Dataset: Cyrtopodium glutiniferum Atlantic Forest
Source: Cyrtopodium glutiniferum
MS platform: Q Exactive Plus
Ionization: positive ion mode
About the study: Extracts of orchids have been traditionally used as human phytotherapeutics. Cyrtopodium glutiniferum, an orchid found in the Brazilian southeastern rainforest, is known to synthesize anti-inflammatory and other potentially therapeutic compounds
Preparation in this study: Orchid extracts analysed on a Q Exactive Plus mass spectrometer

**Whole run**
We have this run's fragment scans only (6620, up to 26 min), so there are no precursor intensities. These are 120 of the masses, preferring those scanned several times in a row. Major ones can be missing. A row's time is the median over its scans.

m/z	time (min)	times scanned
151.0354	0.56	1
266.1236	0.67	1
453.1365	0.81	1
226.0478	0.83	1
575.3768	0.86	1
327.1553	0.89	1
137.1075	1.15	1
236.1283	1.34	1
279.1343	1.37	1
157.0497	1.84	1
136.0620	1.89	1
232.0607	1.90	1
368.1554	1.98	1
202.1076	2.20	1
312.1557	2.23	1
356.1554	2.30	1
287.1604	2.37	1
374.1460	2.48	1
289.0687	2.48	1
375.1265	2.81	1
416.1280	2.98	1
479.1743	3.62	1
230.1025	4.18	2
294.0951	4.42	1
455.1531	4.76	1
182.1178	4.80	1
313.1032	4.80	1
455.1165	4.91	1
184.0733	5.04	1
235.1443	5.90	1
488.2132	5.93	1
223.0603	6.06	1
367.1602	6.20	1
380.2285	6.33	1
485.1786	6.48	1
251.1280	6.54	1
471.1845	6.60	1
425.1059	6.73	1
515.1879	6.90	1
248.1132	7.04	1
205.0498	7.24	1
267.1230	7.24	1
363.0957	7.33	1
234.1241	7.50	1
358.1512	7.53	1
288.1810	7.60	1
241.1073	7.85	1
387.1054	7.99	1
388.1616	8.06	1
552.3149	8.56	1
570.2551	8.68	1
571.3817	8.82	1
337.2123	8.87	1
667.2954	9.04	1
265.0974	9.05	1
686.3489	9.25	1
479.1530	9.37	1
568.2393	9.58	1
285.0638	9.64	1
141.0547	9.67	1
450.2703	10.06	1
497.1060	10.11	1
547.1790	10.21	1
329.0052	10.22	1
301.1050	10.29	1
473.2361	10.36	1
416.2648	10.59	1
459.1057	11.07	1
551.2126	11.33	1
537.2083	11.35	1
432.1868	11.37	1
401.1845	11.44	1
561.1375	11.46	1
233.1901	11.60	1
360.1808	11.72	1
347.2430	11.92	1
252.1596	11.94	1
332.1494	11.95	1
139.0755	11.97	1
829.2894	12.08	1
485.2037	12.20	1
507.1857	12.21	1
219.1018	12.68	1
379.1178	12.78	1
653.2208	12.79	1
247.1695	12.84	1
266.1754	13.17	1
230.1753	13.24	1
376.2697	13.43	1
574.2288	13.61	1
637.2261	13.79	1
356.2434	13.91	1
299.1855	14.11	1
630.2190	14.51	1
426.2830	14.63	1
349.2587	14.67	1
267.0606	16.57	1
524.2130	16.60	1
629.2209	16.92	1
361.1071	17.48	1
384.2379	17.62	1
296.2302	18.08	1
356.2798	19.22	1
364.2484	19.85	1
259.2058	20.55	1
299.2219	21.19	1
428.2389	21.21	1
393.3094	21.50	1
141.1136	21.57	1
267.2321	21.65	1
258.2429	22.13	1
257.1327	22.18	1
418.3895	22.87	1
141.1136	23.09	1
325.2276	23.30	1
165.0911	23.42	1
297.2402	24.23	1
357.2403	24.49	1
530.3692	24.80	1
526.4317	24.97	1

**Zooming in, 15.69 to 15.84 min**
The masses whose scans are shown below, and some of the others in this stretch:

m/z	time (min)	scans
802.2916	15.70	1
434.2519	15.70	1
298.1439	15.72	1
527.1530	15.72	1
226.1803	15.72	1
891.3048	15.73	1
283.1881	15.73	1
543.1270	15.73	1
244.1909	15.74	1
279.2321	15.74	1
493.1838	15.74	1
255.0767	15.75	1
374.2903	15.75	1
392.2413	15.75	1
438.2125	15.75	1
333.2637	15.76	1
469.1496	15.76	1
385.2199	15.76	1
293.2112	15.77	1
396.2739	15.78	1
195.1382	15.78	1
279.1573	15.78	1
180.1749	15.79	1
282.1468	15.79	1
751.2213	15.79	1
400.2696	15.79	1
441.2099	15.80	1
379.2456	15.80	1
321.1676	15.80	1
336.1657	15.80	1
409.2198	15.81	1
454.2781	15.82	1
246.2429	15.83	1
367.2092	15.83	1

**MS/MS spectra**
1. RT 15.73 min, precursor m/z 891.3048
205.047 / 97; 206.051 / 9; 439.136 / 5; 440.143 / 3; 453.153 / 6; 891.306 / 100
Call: Fragment formulas: 453.153 C23H26NaO8+, 205.047 C9H10NaO4+. C44H52NaO18+; most likely C44H52O18 as [M+Na]+. No structure assigned. Estimated probability 0.81.
Candidates for C44H52O18 [M+Na]+, with the chance of each: COc1cc(C(=O)C(CO)Oc2c(OC)cc(C3OCC4C(c5cc(OC)c(OC(CO)C(O)c6cc(OC)c(O)c(OC)c6)c(OC)c5)OCC34)cc2OC)cc(OC)c1O (in silico): 0.14; COc1cc(C(=O)C(CO)Oc2c(OC)cc(C(O)C(CO)Oc3c(OC)cc(C4OCC5C(c6cc(OC)c(O)c(OC)c6)OCC45)cc3OC)cc2OC)cc(OC)c1O (in silico): 0.04; other: 0.82

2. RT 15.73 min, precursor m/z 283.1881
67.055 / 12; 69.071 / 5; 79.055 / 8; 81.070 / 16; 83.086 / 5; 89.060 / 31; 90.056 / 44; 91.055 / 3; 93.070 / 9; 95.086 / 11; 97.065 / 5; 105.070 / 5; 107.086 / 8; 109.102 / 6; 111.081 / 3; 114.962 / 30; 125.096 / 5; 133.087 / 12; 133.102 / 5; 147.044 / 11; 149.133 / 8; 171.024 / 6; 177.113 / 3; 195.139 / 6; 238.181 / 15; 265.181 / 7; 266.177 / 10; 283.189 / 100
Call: Fragments: 149.133 C11H17+, 107.086 C8H11+, 95.086 C7H11+, 93.070 C7H9+, 81.070 C6H9+, 67.055 C5H7+. Tentative composition C14H28NaO4+. Estimated probability 0.79.

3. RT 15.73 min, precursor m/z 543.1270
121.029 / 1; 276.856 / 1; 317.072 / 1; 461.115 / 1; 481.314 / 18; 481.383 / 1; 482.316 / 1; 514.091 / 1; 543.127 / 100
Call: Tentative composition C25H28KO11+. This ion alone may not settle the call.

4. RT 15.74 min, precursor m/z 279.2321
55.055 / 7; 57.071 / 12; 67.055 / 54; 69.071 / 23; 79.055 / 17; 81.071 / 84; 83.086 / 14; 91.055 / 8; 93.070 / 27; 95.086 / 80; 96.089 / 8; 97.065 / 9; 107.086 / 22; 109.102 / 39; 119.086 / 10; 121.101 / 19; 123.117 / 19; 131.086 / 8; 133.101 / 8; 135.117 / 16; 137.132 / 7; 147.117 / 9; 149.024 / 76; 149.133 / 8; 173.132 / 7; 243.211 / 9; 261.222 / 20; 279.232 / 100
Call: Assigned product ions: 95.086 C7H11+, 81.071 C6H9+, 67.055 C5H7+. The ion is C18H31O2+. Estimated probability 1.00. Likely class: Fatty Acyls.

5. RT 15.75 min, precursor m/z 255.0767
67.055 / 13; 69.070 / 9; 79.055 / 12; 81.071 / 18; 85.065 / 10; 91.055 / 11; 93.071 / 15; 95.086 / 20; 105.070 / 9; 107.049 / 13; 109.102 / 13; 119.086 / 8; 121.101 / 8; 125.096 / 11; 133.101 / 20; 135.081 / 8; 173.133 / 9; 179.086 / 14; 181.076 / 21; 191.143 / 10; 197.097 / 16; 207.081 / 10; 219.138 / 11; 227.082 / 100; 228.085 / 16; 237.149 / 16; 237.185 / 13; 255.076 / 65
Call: Losses from the precursor: CO to 227.082, C2H2O3 to 181.076. Assigned product ions: 227.082 C13H11N2O2+, 181.076 C12H9N2+. C14H11N2O3+; most likely C14H10N2O3 as [M+H]+. No structure assigned.

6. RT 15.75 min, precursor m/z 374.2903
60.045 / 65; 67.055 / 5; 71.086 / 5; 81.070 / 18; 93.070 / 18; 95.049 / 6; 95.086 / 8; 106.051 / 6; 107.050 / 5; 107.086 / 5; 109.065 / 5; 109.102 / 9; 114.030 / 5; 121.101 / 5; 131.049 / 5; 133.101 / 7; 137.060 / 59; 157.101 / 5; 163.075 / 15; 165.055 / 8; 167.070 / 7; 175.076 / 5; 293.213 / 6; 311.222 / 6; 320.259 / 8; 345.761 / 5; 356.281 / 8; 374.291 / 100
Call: Losses from the precursor: H2O to 356.281, 3 H2O to 320.259. Peaks explained: 137.060 C8H9O2+, 93.070 C7H9+, 81.070 C6H9+, 60.045 C2H6NO+. Tentative composition C20H40NO5+. Estimated probability 0.76.

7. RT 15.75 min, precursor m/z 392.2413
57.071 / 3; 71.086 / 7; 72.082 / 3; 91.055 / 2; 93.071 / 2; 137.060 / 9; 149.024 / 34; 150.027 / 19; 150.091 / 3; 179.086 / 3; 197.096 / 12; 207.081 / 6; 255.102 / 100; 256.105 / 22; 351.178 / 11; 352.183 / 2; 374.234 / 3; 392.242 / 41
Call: Tentative composition C20H35NNaO5+. This ion alone may not settle the call. Much of the strong signal is not assigned to this ion.

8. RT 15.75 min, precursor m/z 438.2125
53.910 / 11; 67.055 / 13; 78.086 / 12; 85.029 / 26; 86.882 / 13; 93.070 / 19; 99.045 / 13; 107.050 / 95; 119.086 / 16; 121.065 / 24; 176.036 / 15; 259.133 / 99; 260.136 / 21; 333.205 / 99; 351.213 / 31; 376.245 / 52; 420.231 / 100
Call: The ion is C22H32NO8+. A better scan would help confirm this.

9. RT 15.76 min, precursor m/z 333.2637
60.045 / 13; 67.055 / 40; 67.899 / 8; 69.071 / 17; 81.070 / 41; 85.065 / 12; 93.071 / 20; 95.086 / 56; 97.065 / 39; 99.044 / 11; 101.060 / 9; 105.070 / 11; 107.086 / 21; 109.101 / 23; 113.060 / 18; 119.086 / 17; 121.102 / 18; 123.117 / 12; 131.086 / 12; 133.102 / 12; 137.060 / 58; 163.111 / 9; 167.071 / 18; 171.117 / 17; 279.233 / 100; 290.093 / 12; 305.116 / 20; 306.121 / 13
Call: Peaks explained: 279.233 C18H31O2+, 137.060 C8H9O2+, 97.065 C6H9O+, 95.086 C7H11+, 81.070 C6H9+, 67.055 C5H7+. C18H37O5+; most likely C18H36O5 as [M+H]+. No structure assigned. Estimated probability 0.93. Likely class: Fatty Acyls.

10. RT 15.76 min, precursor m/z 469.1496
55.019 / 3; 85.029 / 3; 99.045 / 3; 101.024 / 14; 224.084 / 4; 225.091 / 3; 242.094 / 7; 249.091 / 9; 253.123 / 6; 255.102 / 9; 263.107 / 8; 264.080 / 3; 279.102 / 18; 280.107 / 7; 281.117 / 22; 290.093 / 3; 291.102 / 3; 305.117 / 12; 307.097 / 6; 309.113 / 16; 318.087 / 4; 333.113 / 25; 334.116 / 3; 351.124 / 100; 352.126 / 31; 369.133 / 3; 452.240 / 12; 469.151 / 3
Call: Assigned product ions: 351.124 C21H19O5+, 333.113 C21H17O4+. C25H25O9+; most likely C25H24O9 as [M+H]+. No structure assigned. Estimated probability 0.72.

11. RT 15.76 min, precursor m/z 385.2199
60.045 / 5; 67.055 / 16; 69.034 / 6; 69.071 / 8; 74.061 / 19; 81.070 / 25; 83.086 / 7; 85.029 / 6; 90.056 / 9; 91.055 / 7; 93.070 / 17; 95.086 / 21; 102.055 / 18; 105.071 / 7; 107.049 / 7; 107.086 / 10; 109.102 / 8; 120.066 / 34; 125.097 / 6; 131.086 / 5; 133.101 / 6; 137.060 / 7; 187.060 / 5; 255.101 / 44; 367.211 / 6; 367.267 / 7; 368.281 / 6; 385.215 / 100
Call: Losses from the precursor: H2O to 367.211. Low-mass fragments fit 120.066 C4H10NO3+, 102.055 C4H8NO2+, 95.086 C7H11+, 81.070 C6H9+, 74.061 C3H8NO+. No formula scored well. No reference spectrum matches.

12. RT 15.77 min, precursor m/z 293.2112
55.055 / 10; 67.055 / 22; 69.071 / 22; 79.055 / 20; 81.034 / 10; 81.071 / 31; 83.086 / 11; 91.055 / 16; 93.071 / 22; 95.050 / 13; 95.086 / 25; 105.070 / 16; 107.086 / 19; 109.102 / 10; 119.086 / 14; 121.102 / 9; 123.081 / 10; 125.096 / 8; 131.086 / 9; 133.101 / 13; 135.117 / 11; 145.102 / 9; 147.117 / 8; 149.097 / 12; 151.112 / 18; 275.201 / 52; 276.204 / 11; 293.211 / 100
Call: Assigned product ions: 275.201 C18H27O2+, 95.086 C7H11+, 81.071 C6H9+, 69.071 C5H9+. The ion is C18H29O3+. Estimated probability 1.00. Likely class: Fatty Acyls.

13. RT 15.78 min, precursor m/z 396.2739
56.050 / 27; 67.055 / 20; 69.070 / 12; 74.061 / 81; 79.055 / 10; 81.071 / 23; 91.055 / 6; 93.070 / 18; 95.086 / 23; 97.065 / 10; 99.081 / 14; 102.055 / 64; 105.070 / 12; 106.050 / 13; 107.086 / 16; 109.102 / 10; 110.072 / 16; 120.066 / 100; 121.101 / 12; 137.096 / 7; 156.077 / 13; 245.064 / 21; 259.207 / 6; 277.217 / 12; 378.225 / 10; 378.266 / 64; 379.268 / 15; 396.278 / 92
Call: Fragment formulas: 120.066 C4H10NO3+, 102.055 C4H8NO2+, 74.061 C3H8NO+. C22H38NO5+; most likely C22H37NO5 as [M+H]+. No structure assigned. Estimated probability 0.92. Likely class: Carboxylic acids and derivatives.

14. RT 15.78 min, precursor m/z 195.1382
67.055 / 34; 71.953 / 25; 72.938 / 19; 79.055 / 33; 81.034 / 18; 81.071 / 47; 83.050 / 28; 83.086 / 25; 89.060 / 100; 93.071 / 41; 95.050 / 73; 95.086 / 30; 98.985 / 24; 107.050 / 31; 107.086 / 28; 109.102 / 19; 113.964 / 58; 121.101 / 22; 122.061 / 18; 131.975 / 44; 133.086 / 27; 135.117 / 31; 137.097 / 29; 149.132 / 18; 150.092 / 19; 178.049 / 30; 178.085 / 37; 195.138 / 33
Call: Assigned ions: 95.050 C6H7O+, 81.071 C6H9+. The ion is C12H19O2+. May be an in-source fragment. Estimated probability 1.00.

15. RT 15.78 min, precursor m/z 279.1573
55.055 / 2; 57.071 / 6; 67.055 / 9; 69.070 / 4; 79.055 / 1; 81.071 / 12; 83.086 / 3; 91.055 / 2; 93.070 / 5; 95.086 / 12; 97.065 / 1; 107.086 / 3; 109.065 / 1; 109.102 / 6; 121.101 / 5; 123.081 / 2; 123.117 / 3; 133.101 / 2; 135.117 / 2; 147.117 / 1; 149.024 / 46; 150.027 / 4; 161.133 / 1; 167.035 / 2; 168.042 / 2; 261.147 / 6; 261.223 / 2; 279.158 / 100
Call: Losses from the precursor: H2O to 261.147. Tentative composition C14H24NaO4+. Estimated probability 0.72.

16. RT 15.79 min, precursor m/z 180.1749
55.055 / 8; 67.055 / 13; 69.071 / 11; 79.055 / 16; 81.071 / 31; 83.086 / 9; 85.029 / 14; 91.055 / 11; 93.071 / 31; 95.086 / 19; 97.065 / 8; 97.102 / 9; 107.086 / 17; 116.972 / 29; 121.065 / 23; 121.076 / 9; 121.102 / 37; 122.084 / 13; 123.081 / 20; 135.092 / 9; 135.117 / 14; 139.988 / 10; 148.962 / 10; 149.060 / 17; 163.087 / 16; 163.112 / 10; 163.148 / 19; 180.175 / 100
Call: Fragments: 163.148 C12H19+, 121.102 C9H13+, 107.086 C8H11+, 95.086 C7H11+, 93.071 C7H9+, 81.071 C6H9+. The ion is C12H22N+. May be an in-source fragment. Estimated probability 1.00.

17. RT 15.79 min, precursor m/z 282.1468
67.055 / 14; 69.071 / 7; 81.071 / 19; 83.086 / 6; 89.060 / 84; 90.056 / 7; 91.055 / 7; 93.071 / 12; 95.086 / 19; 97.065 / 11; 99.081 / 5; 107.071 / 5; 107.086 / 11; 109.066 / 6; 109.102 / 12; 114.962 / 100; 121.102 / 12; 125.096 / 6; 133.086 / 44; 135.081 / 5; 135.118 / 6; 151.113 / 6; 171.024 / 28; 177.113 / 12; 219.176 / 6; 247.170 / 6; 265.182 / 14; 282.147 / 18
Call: Tentative composition C13H25KNO3+. This ion alone may not settle the call. Estimated probability 0.73.

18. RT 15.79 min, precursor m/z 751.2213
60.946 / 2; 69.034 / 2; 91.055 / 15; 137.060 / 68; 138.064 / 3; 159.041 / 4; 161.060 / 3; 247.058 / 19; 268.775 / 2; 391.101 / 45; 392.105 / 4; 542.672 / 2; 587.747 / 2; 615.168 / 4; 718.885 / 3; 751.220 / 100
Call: Assigned ions: 391.101 C17H20NaO9+, 247.058 C11H12NaO5+, 137.060 C8H9O2+, 91.055 C7H7+. C36H40NaO16+; most likely C36H40O16 as [M+Na]+. No structure assigned. Estimated probability 0.98.

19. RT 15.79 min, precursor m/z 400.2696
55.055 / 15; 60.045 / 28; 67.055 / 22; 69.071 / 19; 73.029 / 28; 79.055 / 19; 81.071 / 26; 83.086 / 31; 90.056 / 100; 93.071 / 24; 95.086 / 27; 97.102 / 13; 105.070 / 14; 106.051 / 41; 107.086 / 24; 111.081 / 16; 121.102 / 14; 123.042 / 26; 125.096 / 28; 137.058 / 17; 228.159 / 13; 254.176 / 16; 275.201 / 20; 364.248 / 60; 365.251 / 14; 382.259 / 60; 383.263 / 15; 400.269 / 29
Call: Losses from the precursor: H2O to 382.259. Assigned ions: 125.096 C8H13O+, 106.051 C3H8NO3+, 90.056 C3H8NO2+, 83.086 C6H11+, 73.029 C3H5O2+, 60.045 C2H6NO+. C21H38NO6+; most likely C21H37NO6 as [M+H]+. No structure assigned. Estimated probability 0.88.

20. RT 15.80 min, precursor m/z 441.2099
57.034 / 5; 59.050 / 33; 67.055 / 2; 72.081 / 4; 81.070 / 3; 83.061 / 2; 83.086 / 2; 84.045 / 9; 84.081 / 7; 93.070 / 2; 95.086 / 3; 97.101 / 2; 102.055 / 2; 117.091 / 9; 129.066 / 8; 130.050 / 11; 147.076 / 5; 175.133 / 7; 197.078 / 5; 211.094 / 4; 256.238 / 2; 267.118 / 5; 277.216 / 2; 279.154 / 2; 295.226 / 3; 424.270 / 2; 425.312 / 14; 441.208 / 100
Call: Low-mass fragments fit 130.050 C5H8NO3+, 117.091 C6H13O2+, 84.081 C5H10N+, 84.045 C4H6NO+, 57.034 C3H5O+. Possible markers: 84.081 (lysine or pipecolate immonium), 84.045 (glutamate or glutamine fragment). No formula scored well. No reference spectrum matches.

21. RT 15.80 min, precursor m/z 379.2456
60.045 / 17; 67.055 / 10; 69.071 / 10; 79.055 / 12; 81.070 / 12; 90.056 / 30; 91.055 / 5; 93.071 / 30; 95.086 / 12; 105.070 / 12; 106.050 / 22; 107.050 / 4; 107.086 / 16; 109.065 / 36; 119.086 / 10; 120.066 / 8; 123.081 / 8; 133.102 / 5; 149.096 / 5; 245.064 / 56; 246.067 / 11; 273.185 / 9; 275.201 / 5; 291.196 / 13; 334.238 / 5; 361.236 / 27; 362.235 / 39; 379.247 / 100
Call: Losses from the precursor: H2O to 361.236. Tentative composition C20H36NaO5+. This ion alone may not settle the call. Estimated probability 0.75.

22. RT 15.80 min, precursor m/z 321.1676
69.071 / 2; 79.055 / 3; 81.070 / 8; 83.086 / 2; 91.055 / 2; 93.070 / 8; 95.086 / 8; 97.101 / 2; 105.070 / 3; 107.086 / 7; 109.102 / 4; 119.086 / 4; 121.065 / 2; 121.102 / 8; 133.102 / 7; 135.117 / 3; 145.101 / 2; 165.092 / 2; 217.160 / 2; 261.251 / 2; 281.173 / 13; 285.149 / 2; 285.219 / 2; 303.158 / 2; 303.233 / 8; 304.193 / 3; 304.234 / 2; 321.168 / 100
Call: Fragment formulas: 95.086 C7H11+, 93.070 C7H9+, 81.070 C6H9+. C16H26NaO5+; most likely C16H26O5 as [M+Na]+. No structure assigned. Estimated probability 0.93.

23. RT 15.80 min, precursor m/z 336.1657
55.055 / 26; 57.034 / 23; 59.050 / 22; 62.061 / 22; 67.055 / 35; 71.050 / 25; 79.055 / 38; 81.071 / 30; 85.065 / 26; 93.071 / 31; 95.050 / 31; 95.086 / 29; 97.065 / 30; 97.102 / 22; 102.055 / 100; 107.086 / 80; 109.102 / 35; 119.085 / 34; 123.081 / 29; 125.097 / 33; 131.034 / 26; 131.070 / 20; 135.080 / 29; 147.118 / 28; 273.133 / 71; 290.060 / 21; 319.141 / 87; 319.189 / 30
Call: Losses from the precursor: NH3 to 319.141. Peaks explained: 319.141 C14H23O8+, 107.086 C8H11+, 102.055 C4H8NO2+. Tentative composition C14H26NO8+. Estimated probability 0.63.

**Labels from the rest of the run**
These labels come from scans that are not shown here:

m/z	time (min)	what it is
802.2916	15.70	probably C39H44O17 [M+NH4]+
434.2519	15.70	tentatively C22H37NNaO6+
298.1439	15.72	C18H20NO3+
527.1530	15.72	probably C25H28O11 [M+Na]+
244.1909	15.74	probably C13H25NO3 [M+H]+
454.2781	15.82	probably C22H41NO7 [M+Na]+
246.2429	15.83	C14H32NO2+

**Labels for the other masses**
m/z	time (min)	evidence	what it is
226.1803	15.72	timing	probably [M+H-H2O]+ of the molecule that gives 244.1909 (C13H25NO3)
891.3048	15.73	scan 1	probably C44H52O18 [M+Na]+
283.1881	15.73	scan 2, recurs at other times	tentatively C14H28NaO4+ (perhaps background, or a peak's tail)
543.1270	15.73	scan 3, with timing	probably [M+K]+ of the molecule that gives 527.1530 (C25H28O11)
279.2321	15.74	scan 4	C18H31O2+
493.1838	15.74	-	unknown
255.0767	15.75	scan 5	probably C14H10N2O3 [M+H]+
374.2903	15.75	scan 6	tentatively C20H40NO5+
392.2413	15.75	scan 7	tentatively C20H35NNaO5+ (the spectrum may be mixed)
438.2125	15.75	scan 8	probably C22H32NO8+
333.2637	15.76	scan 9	probably C18H36O5 [M+H]+
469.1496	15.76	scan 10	probably C25H24O9 [M+H]+
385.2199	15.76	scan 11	unknown
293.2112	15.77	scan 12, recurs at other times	C18H29O3+ (perhaps background, or a peak's tail)
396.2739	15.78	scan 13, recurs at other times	probably C22H37NO5 [M+H]+ (perhaps background, or a peak's tail)
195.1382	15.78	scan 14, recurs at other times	C12H19O2+ (perhaps background, or a peak's tail)
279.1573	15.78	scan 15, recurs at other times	tentatively C14H24NaO4+ (perhaps background, or a peak's tail)
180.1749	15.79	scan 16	C12H22N+
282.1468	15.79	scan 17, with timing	probably [M+K]+ of the molecule that gives 244.1909 (C13H25NO3)
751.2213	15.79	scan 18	probably C36H40O16 [M+Na]+
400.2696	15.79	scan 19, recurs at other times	probably C21H37NO6 [M+H]+ (perhaps background, or a peak's tail)
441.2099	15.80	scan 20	unknown
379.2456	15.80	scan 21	tentatively C20H36NaO5+
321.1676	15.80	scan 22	probably C16H26O5 [M+Na]+
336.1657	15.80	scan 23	tentatively C14H26NO8+
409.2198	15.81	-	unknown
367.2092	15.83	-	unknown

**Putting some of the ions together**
- At 15.72 min, 2 masses probably come from one molecule, C25H28O11: 527.1530 [M+Na]+ and 543.1270 [M+K]+.
- At 15.74 min, 3 masses probably come from one molecule, C13H25NO3: 244.1909 [M+H]+, 282.1468 [M+K]+ and 226.1803 [M+H-H2O]+.